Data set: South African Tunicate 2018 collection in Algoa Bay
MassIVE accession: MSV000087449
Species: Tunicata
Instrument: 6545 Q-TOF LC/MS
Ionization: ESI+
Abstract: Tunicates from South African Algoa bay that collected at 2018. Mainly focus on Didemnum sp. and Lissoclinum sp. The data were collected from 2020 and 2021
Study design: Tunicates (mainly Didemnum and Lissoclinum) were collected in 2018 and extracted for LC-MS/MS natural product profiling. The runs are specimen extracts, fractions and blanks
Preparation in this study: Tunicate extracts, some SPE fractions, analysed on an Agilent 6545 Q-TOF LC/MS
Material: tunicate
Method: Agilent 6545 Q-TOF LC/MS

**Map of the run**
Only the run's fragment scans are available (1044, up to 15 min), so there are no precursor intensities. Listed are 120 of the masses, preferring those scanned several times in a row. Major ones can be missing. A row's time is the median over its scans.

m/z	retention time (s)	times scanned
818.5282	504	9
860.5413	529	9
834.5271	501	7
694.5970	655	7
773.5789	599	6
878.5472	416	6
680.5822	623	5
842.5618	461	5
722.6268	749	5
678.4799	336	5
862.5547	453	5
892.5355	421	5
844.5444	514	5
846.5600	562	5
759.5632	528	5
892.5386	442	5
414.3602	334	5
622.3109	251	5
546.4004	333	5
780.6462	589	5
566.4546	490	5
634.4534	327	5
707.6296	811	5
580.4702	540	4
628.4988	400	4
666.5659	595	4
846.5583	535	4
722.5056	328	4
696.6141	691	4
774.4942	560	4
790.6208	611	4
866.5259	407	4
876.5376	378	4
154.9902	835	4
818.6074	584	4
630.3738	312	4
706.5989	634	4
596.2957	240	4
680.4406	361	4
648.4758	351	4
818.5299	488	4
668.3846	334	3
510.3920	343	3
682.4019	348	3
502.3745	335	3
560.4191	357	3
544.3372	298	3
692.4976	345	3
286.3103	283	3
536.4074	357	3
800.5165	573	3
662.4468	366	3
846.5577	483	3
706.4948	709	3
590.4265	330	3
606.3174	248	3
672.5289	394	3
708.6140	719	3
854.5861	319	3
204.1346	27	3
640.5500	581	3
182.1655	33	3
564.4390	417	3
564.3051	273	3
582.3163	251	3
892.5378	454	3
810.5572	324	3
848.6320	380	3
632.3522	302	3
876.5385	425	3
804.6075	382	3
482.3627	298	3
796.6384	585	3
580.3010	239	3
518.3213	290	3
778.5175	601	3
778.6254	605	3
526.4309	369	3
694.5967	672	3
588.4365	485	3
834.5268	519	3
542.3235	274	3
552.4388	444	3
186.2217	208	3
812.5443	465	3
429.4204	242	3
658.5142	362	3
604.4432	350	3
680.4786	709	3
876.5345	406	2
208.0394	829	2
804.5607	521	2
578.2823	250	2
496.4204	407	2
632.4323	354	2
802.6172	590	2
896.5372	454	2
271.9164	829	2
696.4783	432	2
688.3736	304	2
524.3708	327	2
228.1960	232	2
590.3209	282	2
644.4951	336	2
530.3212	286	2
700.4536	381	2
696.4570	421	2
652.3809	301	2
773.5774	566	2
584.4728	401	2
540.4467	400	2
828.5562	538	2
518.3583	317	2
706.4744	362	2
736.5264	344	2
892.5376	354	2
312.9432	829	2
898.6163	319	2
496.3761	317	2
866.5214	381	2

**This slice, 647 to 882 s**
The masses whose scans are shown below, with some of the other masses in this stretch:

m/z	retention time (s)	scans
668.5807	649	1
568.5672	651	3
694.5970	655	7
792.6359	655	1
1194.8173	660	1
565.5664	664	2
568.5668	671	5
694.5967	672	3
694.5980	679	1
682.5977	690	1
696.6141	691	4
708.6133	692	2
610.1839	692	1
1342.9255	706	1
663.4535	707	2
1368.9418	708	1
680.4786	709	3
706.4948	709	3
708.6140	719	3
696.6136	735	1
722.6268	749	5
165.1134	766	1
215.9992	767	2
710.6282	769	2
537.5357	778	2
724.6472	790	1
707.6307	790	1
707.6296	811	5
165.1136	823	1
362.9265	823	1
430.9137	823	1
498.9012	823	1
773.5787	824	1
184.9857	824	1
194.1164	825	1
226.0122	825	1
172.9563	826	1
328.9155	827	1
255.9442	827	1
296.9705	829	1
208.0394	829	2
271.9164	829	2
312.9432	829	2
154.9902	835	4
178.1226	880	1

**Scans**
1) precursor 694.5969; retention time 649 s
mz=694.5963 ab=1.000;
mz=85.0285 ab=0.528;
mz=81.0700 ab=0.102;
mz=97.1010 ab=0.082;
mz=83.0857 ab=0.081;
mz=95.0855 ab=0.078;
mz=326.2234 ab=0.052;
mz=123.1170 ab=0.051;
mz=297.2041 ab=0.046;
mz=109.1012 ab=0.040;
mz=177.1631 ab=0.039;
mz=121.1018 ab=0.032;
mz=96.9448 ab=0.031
Likely formula C42H80NO6 ([M]+, ion C42H80NO6+).
Peak assignments:
  m/z 694.5963 precursor
  m/z 177.1631 C13H21+
  m/z 123.1170 C9H15+
  m/z 121.1018 C9H13+
  m/z 109.1012 C8H13+
  m/z 97.1010 C7H13+
  m/z 95.0855 C7H11+
  m/z 85.0285 C4H5O2+
  m/z 83.0857 C6H11+
  m/z 81.0700 C6H9+

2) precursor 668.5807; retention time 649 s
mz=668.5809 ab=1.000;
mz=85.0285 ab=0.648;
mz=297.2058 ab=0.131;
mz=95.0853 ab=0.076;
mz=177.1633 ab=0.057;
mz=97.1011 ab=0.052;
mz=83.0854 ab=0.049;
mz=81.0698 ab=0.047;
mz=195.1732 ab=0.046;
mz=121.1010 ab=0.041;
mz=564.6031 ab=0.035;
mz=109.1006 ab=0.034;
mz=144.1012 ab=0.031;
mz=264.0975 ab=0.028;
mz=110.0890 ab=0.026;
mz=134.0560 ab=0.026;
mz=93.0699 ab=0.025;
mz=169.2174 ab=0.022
Ranked ion formulas (unconfirmed): C40H78NO6+ 0.60. If C40H78NO6+: fragments: 297.2058 C17H29O4+, 177.1633 C13H21+, 121.1010 C9H13+, 109.1006 C8H13+, 97.1011 C7H13+, 95.0853 C7H11+, 85.0285 C4H5O2+, 83.0854 C6H11+, 81.0698 C6H9+.

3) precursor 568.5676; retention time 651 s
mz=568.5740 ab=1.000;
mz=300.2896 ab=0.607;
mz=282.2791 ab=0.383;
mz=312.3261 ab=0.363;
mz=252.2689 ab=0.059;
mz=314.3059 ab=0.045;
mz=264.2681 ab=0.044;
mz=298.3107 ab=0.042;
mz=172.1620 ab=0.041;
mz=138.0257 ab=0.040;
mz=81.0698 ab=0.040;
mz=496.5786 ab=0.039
Ranked ion formulas (unconfirmed): C36H74NO3+ 0.80. If right, neutral C36H73NO3, [M+H]+. If C36H74NO3+: assigned ions: 314.3059 C19H40NO2+, 312.3261 C20H42NO+, 300.2896 C18H38NO2+, 298.3107 C19H40NO+, 282.2791 C18H36NO+, 264.2681 C18H34N+, 252.2689 C17H34N+, 81.0698 C6H9+.

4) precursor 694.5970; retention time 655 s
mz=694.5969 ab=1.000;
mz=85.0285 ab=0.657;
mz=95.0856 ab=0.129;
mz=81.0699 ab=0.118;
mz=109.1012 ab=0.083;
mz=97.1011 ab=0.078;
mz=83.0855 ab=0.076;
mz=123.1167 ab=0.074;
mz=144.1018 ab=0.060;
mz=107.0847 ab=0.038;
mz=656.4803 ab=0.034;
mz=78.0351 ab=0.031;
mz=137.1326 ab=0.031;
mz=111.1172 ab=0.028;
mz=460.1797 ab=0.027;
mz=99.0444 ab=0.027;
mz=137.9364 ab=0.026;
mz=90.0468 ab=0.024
Likely formula C42H80NO6 ([M]+, ion C42H80NO6+).
Peak assignments:
  m/z 694.5969 precursor
  m/z 144.1018 C7H14NO2+
  m/z 137.1326 C10H17+
  m/z 123.1167 C9H15+
  m/z 111.1172 C8H15+
  m/z 109.1012 C8H13+
  m/z 107.0847 C8H11+
  m/z 99.0444 C5H7O2+
  m/z 97.1011 C7H13+
  m/z 95.0856 C7H11+
  m/z 85.0285 C4H5O2+
  m/z 83.0855 C6H11+
  m/z 81.0699 C6H9+

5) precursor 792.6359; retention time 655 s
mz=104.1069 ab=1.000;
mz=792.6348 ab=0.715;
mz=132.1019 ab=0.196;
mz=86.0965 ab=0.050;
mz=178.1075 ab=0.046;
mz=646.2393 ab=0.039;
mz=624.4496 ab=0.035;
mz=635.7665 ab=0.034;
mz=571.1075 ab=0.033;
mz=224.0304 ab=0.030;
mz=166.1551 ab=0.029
Tentative composition C47H86NO8+.
Peak assignments:
  m/z 792.6348 precursor
  m/z 178.1075 C7H16NO4+
  m/z 132.1019 C6H14NO2+
  m/z 104.1069 C5H14NO+
  m/z 86.0965 C5H12N+

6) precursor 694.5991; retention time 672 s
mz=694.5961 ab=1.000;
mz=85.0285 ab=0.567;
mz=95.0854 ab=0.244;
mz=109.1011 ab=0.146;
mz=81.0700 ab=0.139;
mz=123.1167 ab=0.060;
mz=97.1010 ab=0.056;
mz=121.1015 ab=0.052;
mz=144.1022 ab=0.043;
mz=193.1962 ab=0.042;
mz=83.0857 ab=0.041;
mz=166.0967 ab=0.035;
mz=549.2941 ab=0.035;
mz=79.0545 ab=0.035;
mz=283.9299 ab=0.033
Tentative composition C42H80NO6+.
Peak assignments:
  m/z 694.5961 precursor
  m/z 144.1022 C7H14NO2+
  m/z 123.1167 C9H15+
  m/z 121.1015 C9H13+
  m/z 109.1011 C8H13+
  m/z 97.1010 C7H13+
  m/z 95.0854 C7H11+
  m/z 85.0285 C4H5O2+
  m/z 83.0857 C6H11+
  m/z 81.0700 C6H9+
  m/z 79.0545 C6H7+

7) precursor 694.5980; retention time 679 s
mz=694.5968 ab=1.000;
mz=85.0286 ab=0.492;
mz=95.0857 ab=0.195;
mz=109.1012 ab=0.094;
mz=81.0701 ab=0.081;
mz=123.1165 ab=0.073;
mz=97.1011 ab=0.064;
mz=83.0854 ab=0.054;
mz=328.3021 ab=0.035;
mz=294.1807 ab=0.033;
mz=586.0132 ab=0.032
Tentative composition C42H80NO6+.
Peak assignments:
  m/z 694.5968 precursor
  m/z 123.1165 C9H15+
  m/z 109.1012 C8H13+
  m/z 97.1011 C7H13+
  m/z 95.0857 C7H11+
  m/z 85.0286 C4H5O2+
  m/z 83.0854 C6H11+
  m/z 81.0701 C6H9+

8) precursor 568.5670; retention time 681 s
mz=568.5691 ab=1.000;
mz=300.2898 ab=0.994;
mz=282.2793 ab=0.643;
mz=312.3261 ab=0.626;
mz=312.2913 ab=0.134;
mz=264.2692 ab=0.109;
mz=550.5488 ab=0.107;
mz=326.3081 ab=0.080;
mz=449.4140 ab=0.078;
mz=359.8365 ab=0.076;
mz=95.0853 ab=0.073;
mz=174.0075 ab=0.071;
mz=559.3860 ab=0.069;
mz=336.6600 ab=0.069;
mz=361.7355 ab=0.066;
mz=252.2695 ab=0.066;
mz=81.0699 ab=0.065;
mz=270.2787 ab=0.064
Probably Cer 36:0;O2, C36H73NO3, as [M+H]+.
Peak assignments:
  m/z 568.5691 precursor
  m/z 312.3261 C20H42NO+
  m/z 300.2898 C18H38NO2+
  m/z 282.2793 C18H36NO+
  m/z 270.2787 C17H36NO+
  m/z 264.2692 C18H34N+
  m/z 252.2695 C17H34N+
  m/z 95.0853 C7H11+
  m/z 81.0699 C6H9+

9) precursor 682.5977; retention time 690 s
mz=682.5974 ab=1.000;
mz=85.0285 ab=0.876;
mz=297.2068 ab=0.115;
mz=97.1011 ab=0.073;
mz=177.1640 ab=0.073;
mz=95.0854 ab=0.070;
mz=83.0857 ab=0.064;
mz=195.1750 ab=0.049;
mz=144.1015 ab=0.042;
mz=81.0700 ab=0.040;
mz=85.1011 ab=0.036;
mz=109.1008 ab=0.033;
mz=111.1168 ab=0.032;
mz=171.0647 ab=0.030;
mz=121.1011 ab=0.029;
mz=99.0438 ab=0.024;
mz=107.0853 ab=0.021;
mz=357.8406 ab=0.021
Formula only (level 4): C41H76O6, [M+NH4]+.
Peak assignments:
  m/z 682.5974 precursor
  m/z 297.2068 C17H29O4+
  m/z 195.1750 C13H23O+
  m/z 177.1640 C13H21+
  m/z 97.1011 C7H13+
  m/z 95.0854 C7H11+
  m/z 85.1011 C6H13+
  m/z 85.0285 C4H5O2+
  m/z 83.0857 C6H11+
  m/z 81.0700 C6H9+

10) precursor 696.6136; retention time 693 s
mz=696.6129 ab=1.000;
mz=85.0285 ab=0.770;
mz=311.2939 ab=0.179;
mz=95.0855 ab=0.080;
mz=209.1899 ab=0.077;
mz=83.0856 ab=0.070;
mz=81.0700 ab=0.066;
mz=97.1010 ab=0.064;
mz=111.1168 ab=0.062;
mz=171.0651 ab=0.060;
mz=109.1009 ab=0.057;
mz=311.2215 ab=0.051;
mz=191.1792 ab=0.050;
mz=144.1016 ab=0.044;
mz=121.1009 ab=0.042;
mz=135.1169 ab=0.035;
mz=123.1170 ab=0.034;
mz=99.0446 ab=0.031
Tentative composition C42H82NO6+. The call may need more than this one scan.
Peak assignments:
  m/z 696.6129 precursor
  m/z 311.2939 C20H39O2+
  m/z 311.2215 C18H31O4+
  m/z 209.1899 C14H25O+
  m/z 191.1792 C14H23+
  m/z 171.0651 C8H11O4+
  m/z 135.1169 C10H15+
  m/z 123.1170 C9H15+
  m/z 121.1009 C9H13+
  m/z 111.1168 C8H15+
  m/z 109.1009 C8H13+
  m/z 99.0446 C5H7O2+
  m/z 97.1010 C7H13+
  m/z 95.0855 C7H11+
  m/z 85.0285 C4H5O2+
  m/z 83.0856 C6H11+
  m/z 81.0700 C6H9+

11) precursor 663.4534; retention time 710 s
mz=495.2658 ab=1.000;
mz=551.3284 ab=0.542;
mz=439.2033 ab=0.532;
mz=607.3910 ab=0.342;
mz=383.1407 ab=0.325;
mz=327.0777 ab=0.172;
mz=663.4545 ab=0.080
Neutral formula C42H63O4P ([M+H]+); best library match Tris(2,4-di-tert-butylphenyl)phosphate, SMILES CC(C)(C)c1ccc(OP(=O)(Oc2ccc(C(C)(C)C)cc2C(C)(C)C)Oc2ccc(C(C)(C)C)cc2C(C)(C)C)c(C(C)(C)C)c1. Stereochemistry is not determined. Compound class: Organic acids and derivatives > Organic phosphoric acids and derivatives.
Peak assignments:
  m/z 663.4545 precursor
  m/z 607.3910 C38H56O4P+ loss of C4H8
  m/z 551.3284 C34H48O4P+ loss of C8H16
  m/z 495.2658 C30H40O4P+ loss of C12H24
  m/z 439.2033 C26H32O4P+
  m/z 383.1407 C22H24O4P+

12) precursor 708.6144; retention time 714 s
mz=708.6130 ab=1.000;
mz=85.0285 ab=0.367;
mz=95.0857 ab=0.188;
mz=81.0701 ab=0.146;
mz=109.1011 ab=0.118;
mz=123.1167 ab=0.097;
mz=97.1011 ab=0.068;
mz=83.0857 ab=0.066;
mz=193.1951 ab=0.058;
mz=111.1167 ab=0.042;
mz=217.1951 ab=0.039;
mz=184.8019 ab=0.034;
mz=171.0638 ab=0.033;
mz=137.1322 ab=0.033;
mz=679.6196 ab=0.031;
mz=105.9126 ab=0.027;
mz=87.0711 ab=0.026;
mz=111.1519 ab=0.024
Formula only (level 4): C43H78O6, [M+NH4]+.
Peak assignments:
  m/z 708.6130 precursor
  m/z 217.1951 C16H25+
  m/z 193.1951 C14H25+
  m/z 137.1322 C10H17+
  m/z 123.1167 C9H15+
  m/z 111.1167 C8H15+
  m/z 109.1011 C8H13+
  m/z 97.1011 C7H13+
  m/z 95.0857 C7H11+
  m/z 85.0285 C4H5O2+
  m/z 83.0857 C6H11+
  m/z 81.0701 C6H9+

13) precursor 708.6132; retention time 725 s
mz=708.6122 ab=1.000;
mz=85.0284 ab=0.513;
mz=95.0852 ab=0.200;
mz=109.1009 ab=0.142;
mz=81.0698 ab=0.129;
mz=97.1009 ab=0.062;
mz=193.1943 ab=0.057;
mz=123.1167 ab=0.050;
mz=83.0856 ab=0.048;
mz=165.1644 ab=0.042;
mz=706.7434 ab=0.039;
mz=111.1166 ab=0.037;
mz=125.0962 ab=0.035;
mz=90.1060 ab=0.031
Ion C43H82NO6+; neutral C43H78O6, RDBE 5; structure open.
Peak assignments:
  m/z 708.6122 precursor
  m/z 193.1943 C14H25+
  m/z 165.1644 C12H21+
  m/z 125.0962 C8H13O+
  m/z 123.1167 C9H15+
  m/z 111.1166 C8H15+
  m/z 109.1009 C8H13+
  m/z 97.1009 C7H13+
  m/z 95.0852 C7H11+
  m/z 85.0284 C4H5O2+
  m/z 83.0856 C6H11+
  m/z 81.0698 C6H9+

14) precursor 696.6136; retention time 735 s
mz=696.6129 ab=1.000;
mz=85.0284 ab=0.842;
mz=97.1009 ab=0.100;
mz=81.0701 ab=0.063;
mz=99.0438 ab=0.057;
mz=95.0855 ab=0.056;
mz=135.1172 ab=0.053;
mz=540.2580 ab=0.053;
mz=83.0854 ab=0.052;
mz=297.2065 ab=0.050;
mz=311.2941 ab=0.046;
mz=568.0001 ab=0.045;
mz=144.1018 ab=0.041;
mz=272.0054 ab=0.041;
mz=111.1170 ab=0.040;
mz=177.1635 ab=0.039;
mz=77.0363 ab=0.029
Tentative composition C42H82NO6+.
Peak assignments:
  m/z 696.6129 precursor
  m/z 311.2941 C20H39O2+
  m/z 297.2065 C17H29O4+
  m/z 177.1635 C13H21+
  m/z 135.1172 C10H15+
  m/z 111.1170 C8H15+
  m/z 99.0438 C5H7O2+
  m/z 97.1009 C7H13+
  m/z 95.0855 C7H11+
  m/z 85.0284 C4H5O2+
  m/z 83.0854 C6H11+
  m/z 81.0701 C6H9+

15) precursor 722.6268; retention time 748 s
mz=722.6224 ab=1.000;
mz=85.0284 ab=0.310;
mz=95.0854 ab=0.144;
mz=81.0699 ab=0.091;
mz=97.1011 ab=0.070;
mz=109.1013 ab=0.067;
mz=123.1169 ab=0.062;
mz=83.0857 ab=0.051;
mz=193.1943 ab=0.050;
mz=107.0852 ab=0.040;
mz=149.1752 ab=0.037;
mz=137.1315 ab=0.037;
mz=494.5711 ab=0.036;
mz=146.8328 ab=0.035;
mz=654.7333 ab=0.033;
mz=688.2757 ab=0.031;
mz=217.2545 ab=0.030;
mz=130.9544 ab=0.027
Small ions: 123.1169 C9H15+, 109.1013 C8H13+, 107.0852 C8H11+, 97.1011 C7H13+, 95.0854 C7H11+, 85.0284 C4H5O2+, 83.0857 C6H11+, 81.0699 C6H9+. Ranked ion formulas (unconfirmed): C44H84NO6+ 0.38.

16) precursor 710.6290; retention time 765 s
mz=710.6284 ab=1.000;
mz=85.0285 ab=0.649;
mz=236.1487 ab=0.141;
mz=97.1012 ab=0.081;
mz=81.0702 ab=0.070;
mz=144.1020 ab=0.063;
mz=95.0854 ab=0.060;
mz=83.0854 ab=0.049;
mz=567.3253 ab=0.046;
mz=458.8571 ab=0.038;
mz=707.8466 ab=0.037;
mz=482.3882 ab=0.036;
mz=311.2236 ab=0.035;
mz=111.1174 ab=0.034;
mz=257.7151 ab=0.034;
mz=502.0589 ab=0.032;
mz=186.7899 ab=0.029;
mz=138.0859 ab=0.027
The ion is best explained as C43H84NO6+.
Peak assignments:
  m/z 710.6284 precursor
  m/z 236.1487 C10H22NO5+
  m/z 111.1174 C8H15+
  m/z 97.1012 C7H13+
  m/z 95.0854 C7H11+
  m/z 85.0285 C4H5O2+
  m/z 83.0854 C6H11+
  m/z 81.0702 C6H9+

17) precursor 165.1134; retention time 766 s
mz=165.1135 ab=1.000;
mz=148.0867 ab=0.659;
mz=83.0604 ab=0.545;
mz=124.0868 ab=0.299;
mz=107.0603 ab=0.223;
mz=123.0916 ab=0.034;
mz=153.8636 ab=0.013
Composition C8H13N4+; not identified further.
Peak assignments:
  m/z 165.1135 precursor
  m/z 148.0867 C8H10N3+ loss of NH3
  m/z 124.0868 C6H10N3+ loss of C2H3N
  m/z 123.0916 C7H11N2+ loss of CH2N2
  m/z 107.0603 C6H7N2+ loss of C2H6N2
  m/z 83.0604 C4H7N2+ loss of C4H6N2

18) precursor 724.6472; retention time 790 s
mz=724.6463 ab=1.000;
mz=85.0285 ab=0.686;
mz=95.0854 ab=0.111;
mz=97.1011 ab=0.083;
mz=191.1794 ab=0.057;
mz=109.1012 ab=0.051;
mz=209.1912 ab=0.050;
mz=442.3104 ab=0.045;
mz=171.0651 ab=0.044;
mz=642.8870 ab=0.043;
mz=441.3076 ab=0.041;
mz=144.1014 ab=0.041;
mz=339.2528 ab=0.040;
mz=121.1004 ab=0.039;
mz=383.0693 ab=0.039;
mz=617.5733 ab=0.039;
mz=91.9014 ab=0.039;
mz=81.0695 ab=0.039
Small ions: 109.1012 C8H13+, 97.1011 C7H13+, 95.0854 C7H11+, 85.0285 C4H5O2+, 81.0695 C6H9+. Ranked ion formulas (unconfirmed): C44H86NO6+ 0.38.

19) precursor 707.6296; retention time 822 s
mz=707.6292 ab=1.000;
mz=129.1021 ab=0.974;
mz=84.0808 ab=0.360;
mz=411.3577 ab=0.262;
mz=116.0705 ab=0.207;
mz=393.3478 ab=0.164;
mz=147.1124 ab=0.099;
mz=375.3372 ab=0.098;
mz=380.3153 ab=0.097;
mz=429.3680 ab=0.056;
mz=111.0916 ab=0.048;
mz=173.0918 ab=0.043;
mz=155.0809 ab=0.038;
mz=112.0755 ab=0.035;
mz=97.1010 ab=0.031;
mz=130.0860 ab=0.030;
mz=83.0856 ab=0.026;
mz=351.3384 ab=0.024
Tentative composition C43H83N2O5+.
Peak assignments:
  m/z 707.6292 precursor
  m/z 429.3680 C24H49N2O4+
  m/z 411.3577 C24H47N2O3+
  m/z 393.3478 C24H45N2O2+
  m/z 380.3153 C23H42NO3+
  m/z 375.3372 C24H43N2O+
  m/z 173.0918 C7H13N2O3+
  m/z 147.1124 C6H15N2O2+
  m/z 129.1021 C6H13N2O+
  m/z 116.0705 C5H10NO2+
  m/z 111.0916 C6H11N2+
  m/z 84.0808 C5H10N+

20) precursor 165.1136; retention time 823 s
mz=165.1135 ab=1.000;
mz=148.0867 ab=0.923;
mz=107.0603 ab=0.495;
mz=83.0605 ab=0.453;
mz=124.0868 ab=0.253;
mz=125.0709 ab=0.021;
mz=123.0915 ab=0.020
Composition C8H13N4+; not identified further.
Peak assignments:
  m/z 165.1135 precursor
  m/z 148.0867 C8H10N3+ loss of NH3
  m/z 124.0868 C6H10N3+ loss of C2H3N
  m/z 107.0603 C6H7N2+ loss of C2H6N2
  m/z 83.0605 C4H7N2+ loss of C4H6N2

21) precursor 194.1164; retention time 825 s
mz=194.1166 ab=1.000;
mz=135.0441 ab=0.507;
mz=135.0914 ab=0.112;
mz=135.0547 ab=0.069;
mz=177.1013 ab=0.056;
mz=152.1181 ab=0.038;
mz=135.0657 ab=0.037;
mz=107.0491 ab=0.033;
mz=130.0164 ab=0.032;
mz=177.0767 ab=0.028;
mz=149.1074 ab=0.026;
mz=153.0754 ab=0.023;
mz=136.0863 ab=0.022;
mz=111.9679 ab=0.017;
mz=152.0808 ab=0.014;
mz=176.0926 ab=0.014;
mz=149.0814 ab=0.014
Tentative composition C11H16NO2+.
Peak assignments:
  m/z 194.1166 precursor
  m/z 135.0441 C8H7O2+ loss of C3H9N
  m/z 107.0491 C7H7O+ loss of C4H9NO
Structure candidates for C11H16NO2 [M]+, most likely first:
  (4-carboxyphenyl)methyl-trimethylazanium, C[N+](C)(C)Cc1ccc(C(=O)O)cc1 (0.26)
  not listed (0.74)

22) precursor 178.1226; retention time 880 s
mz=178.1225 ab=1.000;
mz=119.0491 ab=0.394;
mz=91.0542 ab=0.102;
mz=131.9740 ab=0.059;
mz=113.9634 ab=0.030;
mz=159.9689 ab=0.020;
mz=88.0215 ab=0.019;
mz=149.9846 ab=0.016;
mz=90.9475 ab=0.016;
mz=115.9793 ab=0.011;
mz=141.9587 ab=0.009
Composition C11H16NO+; not identified further.
Peak assignments:
  m/z 178.1225 precursor
  m/z 119.0491 C8H7O+ loss of C3H9N
  m/z 91.0542 C7H7+ loss of C4H9NO
Structure candidates for C11H16NO [M]+, most likely first:
  [(E)-2-(4-hydroxyphenyl)ethenyl]-trimethylazanium, C[N+](C)(C)C=Cc1ccc(O)cc1 (0.12)
  trimethyl(phenacyl)azanium, C[N+](C)(C)CC(=O)c1ccccc1 (0.10)
  trimethyl-(4-methylbenzoyl)azanium, Cc1ccc(C(=O)[N+](C)(C)C)cc1 (0.06)
  (2-formylphenyl)methyl-trimethylazanium, C[N+](C)(C)Cc1ccccc1C=O (0.05)
  not listed (0.67)

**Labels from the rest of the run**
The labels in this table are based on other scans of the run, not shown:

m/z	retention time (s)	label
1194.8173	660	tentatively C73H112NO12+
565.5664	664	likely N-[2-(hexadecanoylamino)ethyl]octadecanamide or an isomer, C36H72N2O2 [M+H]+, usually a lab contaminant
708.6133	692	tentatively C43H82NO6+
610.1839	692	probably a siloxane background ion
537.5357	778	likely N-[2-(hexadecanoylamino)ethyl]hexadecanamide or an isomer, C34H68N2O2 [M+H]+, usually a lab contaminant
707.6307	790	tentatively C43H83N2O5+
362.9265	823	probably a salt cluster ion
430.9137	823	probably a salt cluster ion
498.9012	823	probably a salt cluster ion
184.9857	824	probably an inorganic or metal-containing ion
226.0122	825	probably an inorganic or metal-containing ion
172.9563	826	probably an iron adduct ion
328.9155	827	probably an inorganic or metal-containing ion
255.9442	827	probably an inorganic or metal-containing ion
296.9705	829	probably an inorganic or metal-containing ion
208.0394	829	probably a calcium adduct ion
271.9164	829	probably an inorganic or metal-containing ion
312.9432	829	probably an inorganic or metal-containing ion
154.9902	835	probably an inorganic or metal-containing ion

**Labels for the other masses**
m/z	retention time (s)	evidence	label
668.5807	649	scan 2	no label
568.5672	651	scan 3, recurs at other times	no label (perhaps background, or a peak's tail)
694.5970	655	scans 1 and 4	probably C42H80NO6 [M]+
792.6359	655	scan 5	tentatively C47H86NO8+
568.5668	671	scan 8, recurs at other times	likely Cer 36:0;O2, C36H73NO3 [M+H]+ (perhaps background, or a peak's tail)
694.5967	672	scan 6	tentatively C42H80NO6+
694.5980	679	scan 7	tentatively C42H80NO6+
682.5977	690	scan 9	probably C41H76O6 [M+NH4]+
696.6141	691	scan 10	tentatively C42H82NO6+
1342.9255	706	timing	probably [2M+NH4]+ of the molecule that gives 663.4535 (putatively Tris(2,4-di-tert-butylphenyl)phosphate), usually a lab contaminant
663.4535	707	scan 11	putatively Tris(2,4-di-tert-butylphenyl)phosphate, C42H63O4P [M+H]+, usually a lab contaminant
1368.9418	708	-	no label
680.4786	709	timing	probably [M+NH4]+ of the molecule that gives 663.4535 (putatively Tris(2,4-di-tert-butylphenyl)phosphate), usually a lab contaminant
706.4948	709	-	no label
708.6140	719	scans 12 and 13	probably C43H78O6 [M+NH4]+
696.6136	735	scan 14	tentatively C42H82NO6+
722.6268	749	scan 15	no label
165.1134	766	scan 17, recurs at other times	C8H13N4+ (perhaps background, or a peak's tail)
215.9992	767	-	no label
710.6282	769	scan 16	C43H84NO6+
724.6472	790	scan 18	no label
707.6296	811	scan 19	tentatively C43H83N2O5+
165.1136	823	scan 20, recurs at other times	C8H13N4+ (perhaps background, or a peak's tail)
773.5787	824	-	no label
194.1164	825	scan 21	tentatively C11H16NO2+
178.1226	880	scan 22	C11H16NO+

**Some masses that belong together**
- At 707 s, 3 masses probably come from one molecule, putatively Tris(2,4-di-tert-butylphenyl)phosphate (C42H63O4P), usually a lab contaminant: 663.4535 [M+H]+, 680.4786 [M+NH4]+ and 1342.9255 [2M+NH4]+.